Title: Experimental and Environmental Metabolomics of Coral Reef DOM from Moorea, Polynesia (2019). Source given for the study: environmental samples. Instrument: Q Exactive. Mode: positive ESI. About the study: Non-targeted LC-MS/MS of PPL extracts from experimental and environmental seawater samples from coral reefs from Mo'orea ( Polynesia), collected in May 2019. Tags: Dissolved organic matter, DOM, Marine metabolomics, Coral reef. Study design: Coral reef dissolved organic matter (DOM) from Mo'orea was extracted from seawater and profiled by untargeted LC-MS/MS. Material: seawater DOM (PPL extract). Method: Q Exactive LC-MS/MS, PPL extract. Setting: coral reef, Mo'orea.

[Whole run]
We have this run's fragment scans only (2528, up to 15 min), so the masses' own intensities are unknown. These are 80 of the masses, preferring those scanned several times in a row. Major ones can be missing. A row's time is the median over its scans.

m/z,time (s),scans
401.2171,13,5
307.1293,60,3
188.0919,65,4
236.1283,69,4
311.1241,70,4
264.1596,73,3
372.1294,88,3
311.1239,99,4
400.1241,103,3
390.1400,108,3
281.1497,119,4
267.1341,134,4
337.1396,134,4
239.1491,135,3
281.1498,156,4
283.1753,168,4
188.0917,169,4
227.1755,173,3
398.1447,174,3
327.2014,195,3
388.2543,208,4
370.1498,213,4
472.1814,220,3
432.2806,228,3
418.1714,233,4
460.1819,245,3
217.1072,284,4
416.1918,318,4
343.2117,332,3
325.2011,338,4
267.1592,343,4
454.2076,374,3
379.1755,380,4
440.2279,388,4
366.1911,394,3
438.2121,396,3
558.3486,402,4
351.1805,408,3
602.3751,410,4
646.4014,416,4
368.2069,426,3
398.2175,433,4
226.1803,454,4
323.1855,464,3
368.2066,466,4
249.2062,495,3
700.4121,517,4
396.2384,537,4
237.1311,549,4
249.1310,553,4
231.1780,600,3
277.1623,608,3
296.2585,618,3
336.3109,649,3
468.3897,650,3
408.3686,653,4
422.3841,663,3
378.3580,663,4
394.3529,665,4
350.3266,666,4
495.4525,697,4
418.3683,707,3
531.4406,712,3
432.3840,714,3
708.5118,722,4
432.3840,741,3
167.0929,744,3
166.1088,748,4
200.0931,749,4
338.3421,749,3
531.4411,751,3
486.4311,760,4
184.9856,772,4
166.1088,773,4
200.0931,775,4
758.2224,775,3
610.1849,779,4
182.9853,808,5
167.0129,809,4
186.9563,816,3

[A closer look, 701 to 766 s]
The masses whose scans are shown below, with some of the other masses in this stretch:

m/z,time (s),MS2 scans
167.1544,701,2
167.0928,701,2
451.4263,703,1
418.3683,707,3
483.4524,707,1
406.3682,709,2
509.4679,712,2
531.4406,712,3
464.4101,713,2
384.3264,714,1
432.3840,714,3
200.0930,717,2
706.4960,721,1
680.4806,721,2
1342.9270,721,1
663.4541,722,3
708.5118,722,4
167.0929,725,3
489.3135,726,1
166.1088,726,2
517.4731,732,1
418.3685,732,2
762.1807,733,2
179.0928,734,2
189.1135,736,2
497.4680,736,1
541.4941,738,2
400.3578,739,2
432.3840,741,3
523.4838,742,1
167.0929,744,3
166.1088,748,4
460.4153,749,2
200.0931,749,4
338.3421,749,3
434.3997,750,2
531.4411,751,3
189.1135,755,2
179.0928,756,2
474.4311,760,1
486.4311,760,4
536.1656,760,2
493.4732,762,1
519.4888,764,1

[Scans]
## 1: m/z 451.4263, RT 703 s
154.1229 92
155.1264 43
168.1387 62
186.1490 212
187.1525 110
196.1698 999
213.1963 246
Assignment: Best ion formula, uncertain: C28H55N2O2+. Estimated probability 0.70.
Annotated peaks: 154.1229 C9H16NO+ | 168.1387 C10H18NO+ | 186.1490 C10H20NO2+ | 196.1698 C12H22NO+ | 213.1963 C12H25N2O+

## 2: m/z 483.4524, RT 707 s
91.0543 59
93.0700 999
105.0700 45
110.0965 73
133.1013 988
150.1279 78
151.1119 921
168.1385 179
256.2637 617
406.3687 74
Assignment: Ion formula C29H59N2O3+; adduct and structure open. Another ion of the same compound would help confirm this. Estimated probability 0.91.
Annotated peaks: 91.0543 C7H7+ | 93.0700 C7H9+ | 105.0700 C8H9+ | 110.0965 C7H12N+ | 133.1013 C10H13+ | 150.1279 C10H16N+ | 151.1119 C10H15O+ | 168.1385 C10H18NO+ | 256.2637 C16H34NO+ | 406.3687 C26H48NO2+

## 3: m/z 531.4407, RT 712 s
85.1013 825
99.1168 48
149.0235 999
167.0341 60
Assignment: Ion formula C34H59O4+; adduct and structure open. Estimated probability 0.94.
Annotated peaks: 85.1013 C6H13+ | 99.1168 C7H15+ | 149.0235 C8H5O3+ | 167.0341 C8H7O4+

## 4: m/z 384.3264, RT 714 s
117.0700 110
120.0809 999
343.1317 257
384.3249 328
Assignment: Ion formula C26H42NO+; adduct and structure open. Estimated probability 0.99.
Annotated peaks: 117.0700 C9H9+ | 120.0809 C8H10N+ | 384.3249 C26H42NO+ (precursor)

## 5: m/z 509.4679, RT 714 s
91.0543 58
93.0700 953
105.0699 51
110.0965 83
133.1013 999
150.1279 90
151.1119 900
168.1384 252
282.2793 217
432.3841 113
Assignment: Ion formula C31H61N2O3+; adduct and structure open. Another ion of the same compound would help confirm this. Estimated probability 0.90.
Annotated peaks: 91.0543 C7H7+ | 93.0700 C7H9+ | 105.0699 C8H9+ | 110.0965 C7H12N+ | 133.1013 C10H13+ | 150.1279 C10H16N+ | 151.1119 C10H15O+ | 168.1384 C10H18NO+ | 282.2793 C18H36NO+ | 432.3841 C28H50NO2+

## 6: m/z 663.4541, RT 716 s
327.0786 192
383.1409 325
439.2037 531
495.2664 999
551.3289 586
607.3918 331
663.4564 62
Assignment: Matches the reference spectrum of Tris(2,4-di-tert-butylphenyl)phosphate. Formula C42H63O4P, ion [M+H]+, structure CC(C)(C)c1ccc(OP(=O)(Oc2ccc(C(C)(C)C)cc2C(C)(C)C)Oc2ccc(C(C)(C)C)cc2C(C)(C)C)c(C(C)(C)C)c1.
Annotated peaks: 383.1409 C22H24O4P+ | 439.2037 C26H32O4P+ | 495.2664 C30H40O4P+ | 551.3289 C34H48O4P+ | 607.3918 C38H56O4P+ loss of C4H8 | 663.4564 C42H64O4P+ (precursor)

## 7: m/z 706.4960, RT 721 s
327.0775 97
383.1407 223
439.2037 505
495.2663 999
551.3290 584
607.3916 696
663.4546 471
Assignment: Tentative formulas, best first: C44H69NO4P+, score 0.22.

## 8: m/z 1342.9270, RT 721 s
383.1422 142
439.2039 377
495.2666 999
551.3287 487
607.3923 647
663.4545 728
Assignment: Comes out with scan 6, and together they fit one molecule, C42H63O4P, as [M+H]+ there and [2M+NH4]+ here. So this ion is probably C84H130NO8P2+.

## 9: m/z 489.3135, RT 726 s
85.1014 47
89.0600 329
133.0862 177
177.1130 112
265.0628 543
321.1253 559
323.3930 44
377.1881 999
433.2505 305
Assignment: Ion C29H46O4P+, likely [M+H]+ of C29H45O4P; structure open. Estimated probability 0.88.
Annotated peaks: 85.1014 C6H13+ | 265.0628 C13H14O4P+ | 321.1253 C17H22O4P+ | 377.1881 C21H30O4P+ | 433.2505 C25H38O4P+ loss of C4H8
Possible structures for C29H45O4P [M+H]+ (probability): bis(2,4-ditert-butylphenyl) methyl phosphate, COP(=O)(Oc1ccc(C(C)(C)C)cc1C(C)(C)C)Oc1ccc(C(C)(C)C)cc1C(C)(C)C, p=37% | other, p=63%

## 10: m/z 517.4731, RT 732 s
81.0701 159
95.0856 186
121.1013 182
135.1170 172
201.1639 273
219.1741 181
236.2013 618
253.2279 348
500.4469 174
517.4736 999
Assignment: Best ion formula, uncertain: C33H61N2O2+. Estimated probability 0.72.
Annotated peaks: 81.0701 C6H9+ | 95.0856 C7H11+ | 121.1013 C9H13+ | 135.1170 C10H15+ | 201.1639 C15H21+ | 219.1741 C15H23O+ | 236.2013 C15H26NO+ | 253.2279 C15H29N2O+ | 500.4469 C33H58NO2+ loss of NH3 | 517.4736 C33H61N2O2+ (precursor)

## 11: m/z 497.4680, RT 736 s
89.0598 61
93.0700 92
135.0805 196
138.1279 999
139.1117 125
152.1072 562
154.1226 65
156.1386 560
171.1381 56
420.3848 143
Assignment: Ion C30H61N2O3+; neutral C30H60N2O3, RDBE 2; structure open.
Annotated peaks: 93.0700 C7H9+ | 135.0805 C9H11O+ | 138.1279 C9H16N+ | 139.1117 C9H15O+ | 152.1072 C9H14NO+ | 154.1226 C9H16NO+ | 156.1386 C9H18NO+ | 171.1381 C10H19O2+ | 420.3848 C27H50NO2+

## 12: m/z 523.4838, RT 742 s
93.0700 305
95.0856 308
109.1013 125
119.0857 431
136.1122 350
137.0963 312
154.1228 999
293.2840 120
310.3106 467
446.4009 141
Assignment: Tentative formulas, best first: C32H63N2O3+, score 0.79. Top candidate: [M+H]+ of C32H62N2O3. Assuming C32H63N2O3+: assigned product ions: 446.4009 C29H52NO2+, 310.3106 C20H40NO+, 293.2840 C20H37O+, 154.1228 C9H16NO+, 137.0963 C9H13O+, 136.1122 C9H14N+, 119.0857 C9H11+, 109.1013 C8H13+, 95.0856 C7H11+, 93.0700 C7H9+.

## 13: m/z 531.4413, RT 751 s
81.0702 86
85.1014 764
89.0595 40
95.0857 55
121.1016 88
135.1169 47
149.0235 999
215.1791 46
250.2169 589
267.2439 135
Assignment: Ion formula C34H59O4+; adduct and structure open. Estimated probability 0.94.
Annotated peaks: 81.0702 C6H9+ | 85.1014 C6H13+ | 95.0857 C7H11+ | 121.1016 C9H13+ | 135.1169 C10H15+ | 149.0235 C8H5O3+ | 215.1791 C16H23+

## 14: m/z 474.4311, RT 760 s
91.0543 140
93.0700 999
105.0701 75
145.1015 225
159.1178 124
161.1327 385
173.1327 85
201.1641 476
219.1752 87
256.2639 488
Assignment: Best ion formula, uncertain: C31H56NO2+. Estimated probability 0.83.
Annotated peaks: 91.0543 C7H7+ | 93.0700 C7H9+ | 105.0701 C8H9+ | 145.1015 C11H13+ | 159.1178 C12H15+ | 161.1327 C12H17+ | 173.1327 C13H17+ | 201.1641 C15H21+ | 219.1752 C15H23O+ | 256.2639 C16H34NO+

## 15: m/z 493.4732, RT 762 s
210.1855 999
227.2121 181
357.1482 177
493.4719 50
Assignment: Best ion formula, uncertain: C31H61N2O2+. Estimated probability 0.78.
Annotated peaks: 210.1855 C13H24NO+ | 227.2121 C13H27N2O+ | 493.4719 C31H61N2O2+ (precursor)

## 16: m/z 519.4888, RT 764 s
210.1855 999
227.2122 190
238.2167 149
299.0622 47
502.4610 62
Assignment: Ion formula C33H63N2O2+; adduct and structure open. Estimated probability 0.97.
Annotated peaks: 210.1855 C13H24NO+ | 227.2122 C13H27N2O+ | 238.2167 C15H28NO+ | 502.4610 C33H60NO2+ loss of NH3

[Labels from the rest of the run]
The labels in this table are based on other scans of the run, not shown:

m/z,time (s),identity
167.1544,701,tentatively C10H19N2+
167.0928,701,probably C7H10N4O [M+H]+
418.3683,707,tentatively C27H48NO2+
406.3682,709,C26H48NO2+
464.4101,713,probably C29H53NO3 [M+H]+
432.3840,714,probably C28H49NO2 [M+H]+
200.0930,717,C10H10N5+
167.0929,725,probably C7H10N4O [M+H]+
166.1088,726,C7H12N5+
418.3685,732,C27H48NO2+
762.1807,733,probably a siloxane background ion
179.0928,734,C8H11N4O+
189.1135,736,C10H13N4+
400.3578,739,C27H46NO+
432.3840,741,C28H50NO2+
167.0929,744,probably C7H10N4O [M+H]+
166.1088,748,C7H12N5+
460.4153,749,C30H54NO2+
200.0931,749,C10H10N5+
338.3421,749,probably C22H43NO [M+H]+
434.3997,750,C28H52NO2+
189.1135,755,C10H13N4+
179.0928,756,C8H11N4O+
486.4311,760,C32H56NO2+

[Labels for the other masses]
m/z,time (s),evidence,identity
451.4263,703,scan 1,tentatively C28H55N2O2+
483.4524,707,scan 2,probably C29H59N2O3+
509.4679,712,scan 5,probably C31H61N2O3+
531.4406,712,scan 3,C34H59O4+
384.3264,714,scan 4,C26H42NO+
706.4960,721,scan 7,no label
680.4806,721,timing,"probably [M+NH4]+ of the molecule that gives 663.4541 (putatively Tris(2,4-di-tert-butylphenyl)phosphate), usually a lab contaminant"
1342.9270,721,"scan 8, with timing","probably [2M+NH4]+ of the molecule that gives 663.4541 (putatively Tris(2,4-di-tert-butylphenyl)phosphate), usually a lab contaminant"
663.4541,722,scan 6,"putatively Tris(2,4-di-tert-butylphenyl)phosphate, C42H63O4P [M+H]+, usually a lab contaminant"
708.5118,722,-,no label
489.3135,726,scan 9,probably C29H45O4P [M+H]+
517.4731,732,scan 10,tentatively C33H61N2O2+
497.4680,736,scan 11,C30H61N2O3+
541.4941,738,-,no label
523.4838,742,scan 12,no label
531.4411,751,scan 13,C34H59O4+
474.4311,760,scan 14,tentatively C31H56NO2+
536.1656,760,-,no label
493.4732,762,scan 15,tentatively C31H61N2O2+
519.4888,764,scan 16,C33H63N2O2+

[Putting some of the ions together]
- At 722 s, 3 masses probably come from one molecule, putatively Tris(2,4-di-tert-butylphenyl)phosphate (C42H63O4P), usually a lab contaminant: 663.4541 [M+H]+, 680.4806 [M+NH4]+ and 1342.9270 [2M+NH4]+.